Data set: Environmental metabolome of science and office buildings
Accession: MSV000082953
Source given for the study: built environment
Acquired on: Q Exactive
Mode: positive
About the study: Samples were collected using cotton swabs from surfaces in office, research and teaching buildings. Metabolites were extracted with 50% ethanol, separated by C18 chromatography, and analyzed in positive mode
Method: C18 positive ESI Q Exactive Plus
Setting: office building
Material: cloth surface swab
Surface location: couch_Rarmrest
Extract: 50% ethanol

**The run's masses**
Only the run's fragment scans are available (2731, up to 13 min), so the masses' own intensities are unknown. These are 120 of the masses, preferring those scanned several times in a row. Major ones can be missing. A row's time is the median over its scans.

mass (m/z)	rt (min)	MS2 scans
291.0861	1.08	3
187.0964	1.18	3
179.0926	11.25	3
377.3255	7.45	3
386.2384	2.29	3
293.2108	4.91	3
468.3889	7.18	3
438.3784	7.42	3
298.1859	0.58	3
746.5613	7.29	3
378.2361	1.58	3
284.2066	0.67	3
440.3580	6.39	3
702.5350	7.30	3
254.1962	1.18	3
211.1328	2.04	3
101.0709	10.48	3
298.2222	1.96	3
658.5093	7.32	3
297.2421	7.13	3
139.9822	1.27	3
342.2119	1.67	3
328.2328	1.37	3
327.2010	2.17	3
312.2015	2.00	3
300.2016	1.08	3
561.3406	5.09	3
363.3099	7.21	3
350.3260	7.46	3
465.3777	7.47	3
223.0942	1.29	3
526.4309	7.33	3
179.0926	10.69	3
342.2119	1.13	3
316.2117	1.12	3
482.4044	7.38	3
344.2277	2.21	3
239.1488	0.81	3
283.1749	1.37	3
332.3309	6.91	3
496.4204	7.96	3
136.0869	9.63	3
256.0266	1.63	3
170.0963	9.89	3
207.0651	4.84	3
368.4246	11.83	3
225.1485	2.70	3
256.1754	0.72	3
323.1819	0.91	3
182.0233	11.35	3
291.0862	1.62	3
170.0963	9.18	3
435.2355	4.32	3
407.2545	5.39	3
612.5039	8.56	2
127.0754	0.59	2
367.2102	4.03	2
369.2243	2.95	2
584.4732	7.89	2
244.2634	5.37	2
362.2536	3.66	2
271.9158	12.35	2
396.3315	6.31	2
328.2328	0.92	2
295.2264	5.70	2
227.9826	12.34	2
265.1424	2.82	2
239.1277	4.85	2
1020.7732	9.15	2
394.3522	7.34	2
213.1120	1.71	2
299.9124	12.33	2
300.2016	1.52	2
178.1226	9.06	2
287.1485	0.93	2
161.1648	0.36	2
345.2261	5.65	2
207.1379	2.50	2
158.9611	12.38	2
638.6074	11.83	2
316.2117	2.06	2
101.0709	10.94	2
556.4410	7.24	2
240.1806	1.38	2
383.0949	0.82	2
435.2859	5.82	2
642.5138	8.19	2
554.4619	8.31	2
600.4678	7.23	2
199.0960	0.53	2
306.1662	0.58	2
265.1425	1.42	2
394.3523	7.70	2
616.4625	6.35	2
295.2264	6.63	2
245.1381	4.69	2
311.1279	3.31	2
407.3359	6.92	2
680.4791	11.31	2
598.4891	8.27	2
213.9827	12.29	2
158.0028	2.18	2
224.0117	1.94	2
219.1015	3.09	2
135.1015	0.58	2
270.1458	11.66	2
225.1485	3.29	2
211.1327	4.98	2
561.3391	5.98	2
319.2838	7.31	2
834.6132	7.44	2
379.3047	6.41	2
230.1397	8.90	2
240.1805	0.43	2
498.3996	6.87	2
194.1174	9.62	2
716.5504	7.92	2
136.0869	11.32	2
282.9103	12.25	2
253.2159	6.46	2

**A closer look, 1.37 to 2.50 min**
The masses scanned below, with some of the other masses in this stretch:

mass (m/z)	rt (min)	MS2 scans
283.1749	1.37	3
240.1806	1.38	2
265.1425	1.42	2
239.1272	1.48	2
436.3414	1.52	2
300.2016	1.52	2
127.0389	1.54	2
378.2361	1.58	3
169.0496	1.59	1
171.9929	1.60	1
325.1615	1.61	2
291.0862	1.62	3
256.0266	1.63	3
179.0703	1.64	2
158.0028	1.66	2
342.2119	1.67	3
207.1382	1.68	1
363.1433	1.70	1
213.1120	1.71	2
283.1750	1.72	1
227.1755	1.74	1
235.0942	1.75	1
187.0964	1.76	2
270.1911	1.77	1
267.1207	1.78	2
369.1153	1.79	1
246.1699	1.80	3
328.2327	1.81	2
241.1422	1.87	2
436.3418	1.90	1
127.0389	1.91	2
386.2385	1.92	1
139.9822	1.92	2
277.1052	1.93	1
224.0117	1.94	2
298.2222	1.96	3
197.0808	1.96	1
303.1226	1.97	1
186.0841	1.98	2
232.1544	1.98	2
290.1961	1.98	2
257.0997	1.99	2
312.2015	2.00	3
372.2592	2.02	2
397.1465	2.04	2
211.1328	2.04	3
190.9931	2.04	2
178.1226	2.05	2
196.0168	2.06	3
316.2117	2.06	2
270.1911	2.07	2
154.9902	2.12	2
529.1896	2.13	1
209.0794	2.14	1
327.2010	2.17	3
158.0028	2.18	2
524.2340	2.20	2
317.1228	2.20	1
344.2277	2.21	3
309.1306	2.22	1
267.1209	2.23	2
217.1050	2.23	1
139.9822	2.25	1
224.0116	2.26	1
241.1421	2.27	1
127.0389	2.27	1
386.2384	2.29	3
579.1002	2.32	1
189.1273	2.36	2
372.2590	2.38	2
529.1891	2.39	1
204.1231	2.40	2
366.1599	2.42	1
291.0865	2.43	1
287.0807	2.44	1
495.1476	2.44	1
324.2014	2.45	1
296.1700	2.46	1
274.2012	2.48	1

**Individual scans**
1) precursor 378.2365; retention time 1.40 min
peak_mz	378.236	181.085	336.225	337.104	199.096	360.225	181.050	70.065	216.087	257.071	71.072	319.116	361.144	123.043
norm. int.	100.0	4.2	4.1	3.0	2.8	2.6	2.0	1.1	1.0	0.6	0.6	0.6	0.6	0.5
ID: C18H33N3NaO4+; most likely C18H33N3O4 as [M+Na]+. No structure assigned. A better scan would help confirm this.
Candidates for C18H33N3O4 [M+Na]+, with the chance of each:
CC(=O)N1CCC(NC2COC(CNC(=O)CC(C)(C)C)C2O)CC1: 4%
CCC(=O)NC1CCC(CC(=O)NCCN2CCCCC2)OC1CO: 4%
CCC(CC)C(=O)NC1COC(CN2CCCN(C(C)=O)CC2)C1O: 3%
none of these: 89%
Assigned peaks:
378.236: precursor
360.225: C18H31N3NaO3+ (H2O lost)
336.225: C16H31N3NaO3+ (C2H2O lost)
199.096: C10H15O4+
181.085: C10H13O3+
181.050: C9H9O4+
123.043: C7H7O2+
70.065: C4H8N+

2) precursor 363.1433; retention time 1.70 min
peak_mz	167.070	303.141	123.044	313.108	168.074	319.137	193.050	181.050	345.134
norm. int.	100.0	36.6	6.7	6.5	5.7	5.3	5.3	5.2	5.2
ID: C19H23O7+; most likely C19H22O7 as [M+H]+. No structure assigned.
Assigned peaks:
345.134: C19H21O6+ (H2O lost)
313.108: C18H17O5+
193.050: C10H9O4+
181.050: C9H9O4+
167.070: C9H11O3+
123.044: C7H7O2+

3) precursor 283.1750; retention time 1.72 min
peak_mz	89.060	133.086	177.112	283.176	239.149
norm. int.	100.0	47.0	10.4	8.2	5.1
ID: [M+H]+ of Hexaethylene glycol (C12H26O7); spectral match. OCCOCCOCCOCCOCCOCCO Stereochemistry is not determined.
Assigned peaks:
283.176: precursor
239.149: C10H23O6+ (C2H4O lost)
177.112: C8H17O4+
133.086: C6H13O3+
89.060: C4H9O2+

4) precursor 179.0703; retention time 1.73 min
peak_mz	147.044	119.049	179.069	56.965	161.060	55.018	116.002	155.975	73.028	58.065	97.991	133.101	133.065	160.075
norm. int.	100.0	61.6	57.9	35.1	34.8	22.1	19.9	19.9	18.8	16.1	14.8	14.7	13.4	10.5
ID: C10H11O3+; most likely C10H10O3 as [M+H]+. No structure assigned.
Candidates for C10H10O3 [M+H]+, with the chance of each:
Coniferyl aldehyde, COc1cc(C=CC=O)ccc1O: 16%
3-(3-hydroxy-4-methoxyphenyl)prop-2-enal, COc1ccc(C=CC=O)cc1O: 5%
Methyl 4-hydroxycinnamate, COC(=O)C=Cc1ccc(O)cc1: 5%
none of these: 74%
Assigned peaks:
179.069: precursor
161.060: C10H9O2+ (H2O lost)
147.044: C9H7O2+ (CH4O lost)
133.065: C9H9O+ (CH2O2 lost)
119.049: C8H7O+ (C2H4O2 lost)
73.028: C3H5O2+
55.018: C3H3O+

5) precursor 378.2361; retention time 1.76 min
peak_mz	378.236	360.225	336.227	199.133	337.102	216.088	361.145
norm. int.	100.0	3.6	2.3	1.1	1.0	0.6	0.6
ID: C18H33N3NaO4+; most likely C18H33N3O4 as [M+Na]+. No structure assigned.
Candidates for C18H33N3O4 [M+Na]+, with the chance of each:
CC(=O)N1CCC(NC2COC(CNC(=O)CC(C)(C)C)C2O)CC1: 5%
CCC(=O)NC1CCC(CC(=O)NCCN2CCCCC2)OC1CO: 4%
CCC(CC)C(=O)NC1COC(CN2CCCN(C(C)=O)CC2)C1O: 4%
none of these: 87%
Assigned peaks:
378.236: precursor
360.225: C18H31N3NaO3+ (H2O lost)
336.227: C18H30N3O3+
199.133: C11H19O3+

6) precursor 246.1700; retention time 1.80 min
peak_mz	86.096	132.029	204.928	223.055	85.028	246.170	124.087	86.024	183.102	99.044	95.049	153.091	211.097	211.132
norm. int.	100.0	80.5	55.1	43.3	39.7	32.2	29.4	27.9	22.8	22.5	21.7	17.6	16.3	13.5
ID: Ion formula C12H24NO4+; adduct and structure open.
Assigned peaks:
246.170: precursor
211.132: C12H19O3+ (H2O + NH3 lost)
183.102: C10H15O3+
153.091: C9H13O2+
99.044: C5H7O2+
95.049: C6H7O+
85.028: C4H5O2+

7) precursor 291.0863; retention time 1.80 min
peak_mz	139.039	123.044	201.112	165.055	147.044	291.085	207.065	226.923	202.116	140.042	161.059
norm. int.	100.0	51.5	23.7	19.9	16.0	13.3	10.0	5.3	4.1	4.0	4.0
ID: Putatively epicatechin (C15H14O6, [M+H]+): Oc1cc(O)c2c(c1)OC(c1ccc(O)c(O)c1)C(O)C2 The spectrum does not separate it from 3`,4,4`,5,7-Pentahydroxyflavan (Oc1cc(O)c2c(c1)OC(c1ccc(O)c(O)c1)CC2O).
Assigned peaks:
291.085: precursor
207.065: C11H11O4+ (C4H4O2 lost)
165.055: C9H9O3+
161.059: C10H9O2+
147.044: C9H7O2+
139.039: C7H7O3+
123.044: C7H7O2+

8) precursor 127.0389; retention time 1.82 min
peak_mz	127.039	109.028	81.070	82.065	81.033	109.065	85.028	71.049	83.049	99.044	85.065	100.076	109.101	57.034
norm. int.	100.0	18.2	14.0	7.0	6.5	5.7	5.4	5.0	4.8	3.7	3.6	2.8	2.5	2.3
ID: Ion formula C6H7O3+; adduct and structure open.
Assigned peaks:
127.039: precursor
109.028: C6H5O2+ (H2O lost)
99.044: C5H7O2+ (CO lost)
85.028: C4H5O2+ (C2H2O lost)
83.049: C5H7O+ (CO2 lost)
81.033: C5H5O+ (CH2O2 lost)
71.049: C4H7O+ (C2O2 lost)
57.034: C3H5O+ (C3H2O2 lost)

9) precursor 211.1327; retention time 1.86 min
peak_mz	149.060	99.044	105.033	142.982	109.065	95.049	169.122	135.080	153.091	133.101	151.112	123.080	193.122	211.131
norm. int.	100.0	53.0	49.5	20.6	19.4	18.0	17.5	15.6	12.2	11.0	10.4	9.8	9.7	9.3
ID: Ion formula C12H19O3+; adduct and structure open.
Assigned peaks:
211.131: precursor
193.122: C12H17O2+ (H2O lost)
169.122: C10H17O2+ (C2H2O lost)
153.091: C9H13O2+ (C3H6O lost)
151.112: C10H15O+ (C2H4O2 lost)
149.060: C9H9O2+
135.080: C9H11O+ (C3H8O2 lost)
133.101: C10H13+ (C2H6O3 lost)
123.080: C8H11O+ (C4H8O2 lost)
109.065: C7H9O+
105.033: C7H5O+
99.044: C5H7O2+
95.049: C6H7O+

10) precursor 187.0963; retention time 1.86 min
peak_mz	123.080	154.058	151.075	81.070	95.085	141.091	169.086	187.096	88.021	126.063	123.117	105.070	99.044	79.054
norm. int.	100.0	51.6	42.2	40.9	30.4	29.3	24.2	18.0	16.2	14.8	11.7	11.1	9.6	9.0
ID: C9H15O4+; most likely C9H14O4 as [M+H]+. No structure assigned.
Assigned peaks:
187.096: precursor
169.086: C9H13O3+ (H2O lost)
151.075: C9H11O2+ (2 H2O lost)
141.091: C8H13O2+ (CH2O2 lost)
123.080: C8H11O+ (CH2O2 + H2O lost)
105.070: C8H9+
99.044: C5H7O2+ (C4H8O2 lost)
95.085: C7H11+ (C2H4O4 lost)
81.070: C6H9+
79.054: C6H7+

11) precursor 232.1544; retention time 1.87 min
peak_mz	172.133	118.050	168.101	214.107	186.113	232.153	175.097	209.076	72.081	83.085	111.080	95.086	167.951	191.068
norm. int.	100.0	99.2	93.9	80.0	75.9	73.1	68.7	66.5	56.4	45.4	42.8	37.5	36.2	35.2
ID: Ion formula probably C11H22NO4+.
Assigned peaks:
232.153: precursor
186.113: C9H16NO3+ (C2H6O lost)
175.097: C8H15O4+ (C3H7N lost)
172.133: C9H18NO2+ (C2H4O2 lost)
168.101: C9H14NO2+
118.050: C4H8NO3+
111.080: C7H11O+
95.086: C7H11+
83.085: C6H11+
72.081: C4H10N+

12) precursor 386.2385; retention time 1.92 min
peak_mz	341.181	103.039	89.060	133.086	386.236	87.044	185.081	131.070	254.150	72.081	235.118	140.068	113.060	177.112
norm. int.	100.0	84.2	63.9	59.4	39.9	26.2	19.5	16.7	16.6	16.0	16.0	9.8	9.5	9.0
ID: C16H36NO9+; most likely C16H32O9 as [M+NH4]+. No structure assigned.
Candidates for C16H32O9 [M+NH4]+, with the chance of each:
CCOC(=O)COCCOCCOCCOCCOCCOCCO: 14%
none of these: 86%
Assigned peaks:
386.236: precursor
341.181: C14H29O9+ (C2H7N lost)
254.150: C14H22O4+•
185.081: C9H13O4+
177.112: C8H17O4+
133.086: C6H13O3+
131.070: C6H11O3+
113.060: C6H9O2+
103.039: C4H7O3+
89.060: C4H9O2+
87.044: C4H7O2+

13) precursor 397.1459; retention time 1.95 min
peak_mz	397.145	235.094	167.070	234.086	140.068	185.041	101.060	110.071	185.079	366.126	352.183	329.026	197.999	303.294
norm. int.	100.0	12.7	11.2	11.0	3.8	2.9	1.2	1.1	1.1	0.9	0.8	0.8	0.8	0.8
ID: C17H26NaO9+; most likely C17H26O9 as [M+Na]+. No structure assigned.
Candidates for C17H26O9 [M+Na]+, with the chance of each:
Dihydrosyringin, COc1cc(CCCO)cc(OC)c1OC1OC(CO)C(O)C(O)C1O: 41%
none of these: 59%
Assigned peaks:
397.145: precursor
235.094: C11H16NaO4+
234.086: C11H15NaO4+•
185.079: C7H14NaO4+
185.041: C6H10NaO5+
167.070: C9H11O3+
101.060: C5H9O2+

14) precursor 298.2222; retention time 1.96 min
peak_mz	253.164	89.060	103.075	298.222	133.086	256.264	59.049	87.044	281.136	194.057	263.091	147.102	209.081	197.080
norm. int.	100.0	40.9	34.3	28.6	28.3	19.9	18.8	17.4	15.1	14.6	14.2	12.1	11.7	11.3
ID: C13H32NO6+; most likely C13H28O6 as [M+NH4]+. No structure assigned.
Assigned peaks:
298.222: precursor
253.164: C11H25O6+ (C2H7N lost)
147.102: C7H15O3+
133.086: C6H13O3+
103.075: C5H11O2+
89.060: C4H9O2+
87.044: C4H7O2+
59.049: C3H7O+

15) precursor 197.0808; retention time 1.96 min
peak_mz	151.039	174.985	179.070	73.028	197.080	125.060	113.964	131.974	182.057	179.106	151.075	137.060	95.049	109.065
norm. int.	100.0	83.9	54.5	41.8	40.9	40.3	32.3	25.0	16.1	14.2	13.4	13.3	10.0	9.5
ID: C10H13O4+; most likely C10H12O4 as [M+H]+. No structure assigned.
Candidates for C10H12O4 [M+H]+, with the chance of each:
beta-Hydroxypropiovanillone, COc1cc(C(=O)CCO)ccc1O: 20%
none of these: 80%
Assigned peaks:
197.080: precursor
182.057: C9H10O4+•
179.070: C10H11O3+ (H2O lost)
151.075: C9H11O2+ (CH2O2 lost)
151.039: C8H7O3+ (C2H6O lost)
137.060: C8H9O2+ (C2H4O2 lost)
125.060: C7H9O2+ (C3H4O2 lost)
109.065: C7H9O+ (C3H4O3 lost)
95.049: C6H7O+
73.028: C3H5O2+

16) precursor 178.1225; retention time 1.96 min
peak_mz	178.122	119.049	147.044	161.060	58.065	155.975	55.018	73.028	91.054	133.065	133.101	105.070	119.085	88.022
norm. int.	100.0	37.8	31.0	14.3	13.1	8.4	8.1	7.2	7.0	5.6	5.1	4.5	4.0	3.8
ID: Ion formula C11H16NO+; adduct and structure open.
Candidates for C11H16NO [M]+, with the chance of each:
trimethyl(phenacyl)azanium, C[N+](C)(C)CC(=O)c1ccccc1: 33%
none of these: 67%
Assigned peaks:
178.122: precursor
133.101: C10H13+ (CH3NO lost)
133.065: C9H9O+ (C2H7N lost)
119.085: C9H11+ (C2H5NO lost)
119.049: C8H7O+ (C3H9N lost)
105.070: C8H9+ (C3H7NO lost)
91.054: C7H7+ (C4H9NO lost)
58.065: C3H8N+
55.018: C3H3O+

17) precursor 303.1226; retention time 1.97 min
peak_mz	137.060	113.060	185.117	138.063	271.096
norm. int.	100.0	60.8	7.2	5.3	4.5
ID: C17H19O5+; most likely C17H18O5 as [M+H]+. No structure assigned.
Assigned peaks:
271.096: C16H15O4+ (CH4O lost)
137.060: C8H9O2+
113.060: C6H9O2+

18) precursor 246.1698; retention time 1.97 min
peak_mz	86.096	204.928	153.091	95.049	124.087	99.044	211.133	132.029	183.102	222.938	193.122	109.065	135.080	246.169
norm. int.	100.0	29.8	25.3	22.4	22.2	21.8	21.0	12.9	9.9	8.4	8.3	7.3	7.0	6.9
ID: Ion formula C12H24NO4+; adduct and structure open.
Assigned peaks:
246.169: precursor
211.133: C12H19O3+ (H2O + NH3 lost)
193.122: C12H17O2+ (2 H2O + NH3 lost)
183.102: C10H15O3+
153.091: C9H13O2+
135.080: C9H11O+
109.065: C7H9O+
99.044: C5H7O2+
95.049: C6H7O+

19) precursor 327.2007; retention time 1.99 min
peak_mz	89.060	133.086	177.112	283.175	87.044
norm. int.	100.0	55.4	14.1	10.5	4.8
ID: Ion formula C14H31O8+; adduct and structure open. Class: Organooxygen compounds.
Assigned peaks:
283.175: C12H27O7+ (C2H4O lost)
177.112: C8H17O4+
133.086: C6H13O3+
89.060: C4H9O2+
87.044: C4H7O2+

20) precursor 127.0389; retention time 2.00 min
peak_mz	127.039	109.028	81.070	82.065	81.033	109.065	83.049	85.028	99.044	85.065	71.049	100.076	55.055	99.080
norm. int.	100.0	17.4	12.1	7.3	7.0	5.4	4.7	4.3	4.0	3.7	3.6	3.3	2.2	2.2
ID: Ion formula C6H7O3+; adduct and structure open.
Assigned peaks:
127.039: precursor
109.028: C6H5O2+ (H2O lost)
99.044: C5H7O2+ (CO lost)
85.028: C4H5O2+ (C2H2O lost)
83.049: C5H7O+ (CO2 lost)
81.033: C5H5O+ (CH2O2 lost)
71.049: C4H7O+ (C2O2 lost)
55.055: C4H7+ (C2O3 lost)

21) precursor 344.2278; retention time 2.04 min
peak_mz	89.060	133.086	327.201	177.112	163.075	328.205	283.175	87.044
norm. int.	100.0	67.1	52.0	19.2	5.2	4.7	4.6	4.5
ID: Best structure, with high confidence: heptaethylene glycol, OCCOCCOCCOCCOCCOCCOCCO (C14H30O8, [M+NH4]+). Class: Organooxygen compounds.
Candidates for C14H30O8 [M+NH4]+, with the chance of each:
heptaethylene glycol, OCCOCCOCCOCCOCCOCCOCCO: 96%
none of these: 4%
Assigned peaks:
327.201: C14H31O8+ (NH3 lost)
283.175: C12H27O7+ (C2H7NO lost)
177.112: C8H17O4+
163.075: C10H11O2+
133.086: C6H13O3+
89.060: C4H9O2+
87.044: C4H7O2+

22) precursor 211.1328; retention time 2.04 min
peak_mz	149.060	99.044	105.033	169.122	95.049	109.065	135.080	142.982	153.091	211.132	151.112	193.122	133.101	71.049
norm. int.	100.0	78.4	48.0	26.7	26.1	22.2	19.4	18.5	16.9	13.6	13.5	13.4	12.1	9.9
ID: Ion formula C12H19O3+; adduct and structure open.
Assigned peaks:
211.132: precursor
193.122: C12H17O2+ (H2O lost)
169.122: C10H17O2+ (C2H2O lost)
153.091: C9H13O2+ (C3H6O lost)
151.112: C10H15O+ (C2H4O2 lost)
149.060: C9H9O2+
135.080: C9H11O+ (C3H8O2 lost)
133.101: C10H13+ (C2H6O3 lost)
109.065: C7H9O+
105.033: C7H5O+
99.044: C5H7O2+
95.049: C6H7O+
71.049: C4H7O+

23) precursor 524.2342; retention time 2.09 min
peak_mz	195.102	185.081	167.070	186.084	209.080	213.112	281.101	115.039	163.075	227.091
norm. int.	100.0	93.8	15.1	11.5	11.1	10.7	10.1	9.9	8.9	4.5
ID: C22H38NO13+; most likely C22H34O13 as [M+NH4]+. No structure assigned.
Assigned peaks:
281.101: C14H17O6+
227.091: C11H15O5+
213.112: C11H17O4+
209.080: C11H13O4+
195.102: C11H15O3+
185.081: C9H13O4+
167.070: C9H11O3+
163.075: C10H11O2+
115.039: C5H7O3+

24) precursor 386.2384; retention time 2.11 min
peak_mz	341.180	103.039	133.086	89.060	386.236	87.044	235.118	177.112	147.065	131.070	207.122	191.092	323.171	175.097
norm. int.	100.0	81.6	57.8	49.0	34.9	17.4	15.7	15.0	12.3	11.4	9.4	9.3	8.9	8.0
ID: C16H36NO9+; most likely C16H32O9 as [M+NH4]+. No structure assigned.
Candidates for C16H32O9 [M+NH4]+, with the chance of each:
CCOC(=O)COCCOCCOCCOCCOCCOCCO: 14%
none of these: 86%
Assigned peaks:
386.236: precursor
341.180: C14H29O9+ (C2H7N lost)
323.171: C14H27O8+
207.122: C9H19O5+
191.092: C8H15O5+
177.112: C8H17O4+
175.097: C8H15O4+
147.065: C6H11O4+
133.086: C6H13O3+
131.070: C6H11O3+
103.039: C4H7O3+
89.060: C4H9O2+
87.044: C4H7O2+

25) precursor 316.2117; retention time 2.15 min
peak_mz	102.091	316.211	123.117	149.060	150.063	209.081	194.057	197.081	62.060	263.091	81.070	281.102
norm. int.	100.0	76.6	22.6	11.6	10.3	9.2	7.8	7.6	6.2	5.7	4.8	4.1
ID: C16H30NO5+; most likely C16H29NO5 as [M+H]+. No structure assigned. Class: Fatty Acyls.
Candidates for C16H29NO5 [M+H]+, with the chance of each:
COC(=O)CCC(=O)OCCN1C(C)(C)CC(O)CC1(C)C: 19%
COC(=O)CCC(=O)OC1CC(C)(C)N(CCO)C(C)(C)C1 (in silico): 6%
none of these: 75%
Assigned peaks:
316.211: precursor
149.060: C9H9O2+
123.117: C9H15+
102.091: C5H12NO+
81.070: C6H9+
62.060: C2H8NO+

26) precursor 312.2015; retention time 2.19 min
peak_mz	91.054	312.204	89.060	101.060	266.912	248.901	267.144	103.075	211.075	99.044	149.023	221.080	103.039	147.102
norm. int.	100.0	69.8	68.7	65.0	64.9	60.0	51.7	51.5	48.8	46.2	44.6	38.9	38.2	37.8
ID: Ion formula probably C13H30NO7+. A better scan would help confirm this.
Assigned peaks:
312.204: precursor
267.144: C11H23O7+ (C2H7N lost)
147.102: C7H15O3+
103.075: C5H11O2+
103.039: C4H7O3+
101.060: C5H9O2+
99.044: C5H7O2+
91.054: C7H7+
89.060: C4H9O2+

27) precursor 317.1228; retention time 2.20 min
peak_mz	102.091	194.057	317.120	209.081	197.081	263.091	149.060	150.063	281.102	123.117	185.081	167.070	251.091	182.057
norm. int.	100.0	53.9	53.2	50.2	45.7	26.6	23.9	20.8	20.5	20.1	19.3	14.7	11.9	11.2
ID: Neutral losses: 2 H2O to 281.102, 3 H2O to 263.091, C5H8O4 to 185.081. Fragments with one fitting formula: 167.070 C9H11O3+, 123.117 C9H15+, 102.091 C5H12NO+.

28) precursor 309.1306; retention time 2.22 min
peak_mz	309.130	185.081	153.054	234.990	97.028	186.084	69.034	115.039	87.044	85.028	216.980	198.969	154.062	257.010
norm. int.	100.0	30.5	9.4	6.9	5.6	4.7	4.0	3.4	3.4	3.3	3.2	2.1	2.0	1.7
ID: C14H22NaO6+; most likely C14H22O6 as [M+Na]+. No structure assigned.
Assigned peaks:
309.130: precursor
185.081: C9H13O4+
153.054: C8H9O3+
115.039: C5H7O3+
97.028: C5H5O2+
87.044: C4H7O2+
85.028: C4H5O2+
69.034: C4H5O+

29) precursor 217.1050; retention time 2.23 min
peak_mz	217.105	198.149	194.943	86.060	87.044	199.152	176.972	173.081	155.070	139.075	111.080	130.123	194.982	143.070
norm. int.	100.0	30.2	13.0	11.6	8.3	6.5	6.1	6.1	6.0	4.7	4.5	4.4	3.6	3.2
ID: Fragments with one fitting formula: 173.081 C8H13O4+, 155.070 C8H11O3+, 143.070 C7H11O3+, 86.060 C4H8NO+.

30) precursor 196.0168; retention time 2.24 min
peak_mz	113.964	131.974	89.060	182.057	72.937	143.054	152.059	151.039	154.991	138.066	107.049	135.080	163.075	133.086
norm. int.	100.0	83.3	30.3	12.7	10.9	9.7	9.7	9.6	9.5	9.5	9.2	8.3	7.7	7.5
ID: Likely iron adduct ion: FeC6H10N3O+.

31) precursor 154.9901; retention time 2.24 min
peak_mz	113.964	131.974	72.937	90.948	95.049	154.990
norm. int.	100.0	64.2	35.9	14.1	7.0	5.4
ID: Reads as inorganic or metal-containing ion.

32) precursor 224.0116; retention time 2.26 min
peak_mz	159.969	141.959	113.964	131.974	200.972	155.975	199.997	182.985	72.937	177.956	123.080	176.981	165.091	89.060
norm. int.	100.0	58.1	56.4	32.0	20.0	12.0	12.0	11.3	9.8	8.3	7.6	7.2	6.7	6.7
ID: Likely iron adduct ion: FeC7H10N3O2+.

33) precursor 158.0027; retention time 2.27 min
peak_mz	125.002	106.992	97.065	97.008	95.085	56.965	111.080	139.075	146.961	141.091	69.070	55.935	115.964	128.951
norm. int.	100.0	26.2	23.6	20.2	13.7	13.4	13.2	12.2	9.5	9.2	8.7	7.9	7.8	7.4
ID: No confident match or formula.

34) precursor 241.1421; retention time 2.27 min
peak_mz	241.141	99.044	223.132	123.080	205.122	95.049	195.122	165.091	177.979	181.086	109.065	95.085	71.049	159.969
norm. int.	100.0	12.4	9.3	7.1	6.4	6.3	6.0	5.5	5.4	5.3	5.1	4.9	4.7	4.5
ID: Neutral losses: H2O to 223.132, 2 H2O to 205.122, C6H10O4 to 95.085. Fragments with one fitting formula: 123.080 C8H11O+, 109.065 C7H9O+, 99.044 C5H7O2+, 95.085 C7H11+, 95.049 C6H7O+, 71.049 C4H7O+.

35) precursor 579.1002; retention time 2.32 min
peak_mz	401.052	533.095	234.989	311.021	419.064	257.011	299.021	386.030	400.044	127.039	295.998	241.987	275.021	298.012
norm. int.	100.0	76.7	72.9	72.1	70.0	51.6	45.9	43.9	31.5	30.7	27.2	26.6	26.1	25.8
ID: Neutral losses: CH2O2 to 533.095. Fragments with one fitting formula: 127.039 C6H7O3+.

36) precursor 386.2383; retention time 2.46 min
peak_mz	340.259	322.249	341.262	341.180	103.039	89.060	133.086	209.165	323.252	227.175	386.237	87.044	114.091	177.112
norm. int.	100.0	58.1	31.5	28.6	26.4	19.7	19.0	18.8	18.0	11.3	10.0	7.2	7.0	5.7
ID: Ion formula probably C16H36NO9+. Some main peaks are unassigned, so the spectrum may be mixed.

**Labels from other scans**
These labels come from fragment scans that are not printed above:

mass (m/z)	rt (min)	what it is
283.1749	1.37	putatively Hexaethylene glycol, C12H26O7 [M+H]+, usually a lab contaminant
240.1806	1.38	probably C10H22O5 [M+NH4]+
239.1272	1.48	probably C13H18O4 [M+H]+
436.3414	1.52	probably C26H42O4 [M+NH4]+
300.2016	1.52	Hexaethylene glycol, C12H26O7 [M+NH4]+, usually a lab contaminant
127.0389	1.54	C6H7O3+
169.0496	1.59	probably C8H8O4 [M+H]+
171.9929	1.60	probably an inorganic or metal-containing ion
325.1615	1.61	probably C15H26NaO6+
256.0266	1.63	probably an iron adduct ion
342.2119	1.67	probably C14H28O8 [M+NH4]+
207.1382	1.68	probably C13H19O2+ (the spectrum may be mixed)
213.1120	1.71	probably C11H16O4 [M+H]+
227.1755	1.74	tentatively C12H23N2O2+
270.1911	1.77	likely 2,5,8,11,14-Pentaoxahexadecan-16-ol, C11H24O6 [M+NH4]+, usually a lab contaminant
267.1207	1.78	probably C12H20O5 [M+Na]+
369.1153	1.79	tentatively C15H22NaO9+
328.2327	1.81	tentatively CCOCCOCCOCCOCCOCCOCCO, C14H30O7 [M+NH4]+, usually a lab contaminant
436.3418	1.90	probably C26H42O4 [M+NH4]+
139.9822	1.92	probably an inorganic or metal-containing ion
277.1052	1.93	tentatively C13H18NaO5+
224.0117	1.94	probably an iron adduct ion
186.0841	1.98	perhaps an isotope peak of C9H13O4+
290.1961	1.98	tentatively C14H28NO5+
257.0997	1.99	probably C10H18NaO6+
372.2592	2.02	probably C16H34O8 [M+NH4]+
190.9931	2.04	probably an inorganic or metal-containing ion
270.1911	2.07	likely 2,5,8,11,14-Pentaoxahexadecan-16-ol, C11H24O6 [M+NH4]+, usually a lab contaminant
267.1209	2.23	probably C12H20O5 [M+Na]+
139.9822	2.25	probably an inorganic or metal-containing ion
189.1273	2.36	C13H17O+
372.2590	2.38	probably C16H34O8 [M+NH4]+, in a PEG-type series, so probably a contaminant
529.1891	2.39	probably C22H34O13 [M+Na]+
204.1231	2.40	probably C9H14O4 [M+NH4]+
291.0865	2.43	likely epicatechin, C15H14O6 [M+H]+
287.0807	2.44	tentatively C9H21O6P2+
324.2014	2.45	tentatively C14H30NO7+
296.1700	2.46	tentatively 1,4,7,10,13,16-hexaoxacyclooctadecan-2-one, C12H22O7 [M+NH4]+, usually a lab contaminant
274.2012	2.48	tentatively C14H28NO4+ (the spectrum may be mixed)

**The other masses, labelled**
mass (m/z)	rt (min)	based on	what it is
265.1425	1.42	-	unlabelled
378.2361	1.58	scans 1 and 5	probably C18H33N3O4 [M+Na]+
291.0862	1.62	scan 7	putatively epicatechin or an isomer, C15H14O6 [M+H]+
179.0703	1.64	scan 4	probably C10H10O3 [M+H]+
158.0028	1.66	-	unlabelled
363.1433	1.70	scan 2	probably C19H22O7 [M+H]+
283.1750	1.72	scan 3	putatively Hexaethylene glycol, C12H26O7 [M+H]+, usually a lab contaminant
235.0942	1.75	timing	probably [M+Na]+ of the molecule that gives 213.1120 (C11H16O4)
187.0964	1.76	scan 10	probably C9H14O4 [M+H]+
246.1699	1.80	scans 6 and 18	C12H24NO4+
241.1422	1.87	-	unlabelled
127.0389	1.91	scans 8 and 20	C6H7O3+
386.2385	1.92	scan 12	probably C16H32O9 [M+NH4]+
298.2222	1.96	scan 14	probably C13H28O6 [M+NH4]+
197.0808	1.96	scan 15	probably C10H12O4 [M+H]+
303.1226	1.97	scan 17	probably C17H18O5 [M+H]+
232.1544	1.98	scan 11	tentatively C11H22NO4+
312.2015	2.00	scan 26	tentatively C13H30NO7+
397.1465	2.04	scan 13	probably C17H26O9 [M+Na]+
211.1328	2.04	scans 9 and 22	C12H19O3+
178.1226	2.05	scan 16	C11H16NO+
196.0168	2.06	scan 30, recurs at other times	probably an iron adduct ion (perhaps background, or a peak's tail)
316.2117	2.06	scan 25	probably C16H29NO5 [M+H]+
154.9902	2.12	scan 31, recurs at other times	probably an inorganic or metal-containing ion (perhaps background, or a peak's tail)
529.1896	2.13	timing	probably [M+Na]+ of the molecule that gives 524.2340 (C22H34O13)
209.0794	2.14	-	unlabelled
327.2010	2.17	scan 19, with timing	probably [M+H]+ of the molecule that gives 344.2277 (heptaethylene glycol), usually a lab contaminant
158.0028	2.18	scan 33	unlabelled
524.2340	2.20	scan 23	probably C22H34O13 [M+NH4]+
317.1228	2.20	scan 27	unlabelled
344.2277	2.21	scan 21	heptaethylene glycol, C14H30O8 [M+NH4]+, usually a lab contaminant
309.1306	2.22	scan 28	probably C14H22O6 [M+Na]+
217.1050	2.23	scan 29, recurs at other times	unlabelled (perhaps background, or a peak's tail)
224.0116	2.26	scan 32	probably an iron adduct ion
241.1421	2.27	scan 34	unlabelled
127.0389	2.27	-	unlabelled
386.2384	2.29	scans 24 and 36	probably C16H32O9 [M+NH4]+
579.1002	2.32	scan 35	unlabelled
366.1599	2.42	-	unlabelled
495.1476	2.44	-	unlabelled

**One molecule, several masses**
- At 1.71 min, 2 masses probably come from one molecule, C11H16O4: 213.1120 [M+H]+ and 235.0942 [M+Na]+.
- At 2.20 min, 2 masses probably come from one molecule, C22H34O13: 524.2340 [M+NH4]+ and 529.1896 [M+Na]+.
- At 2.21 min, 2 masses probably come from one molecule, heptaethylene glycol (C14H30O8), usually a lab contaminant: 344.2277 [M+NH4]+ and 327.2010 [M+H]+.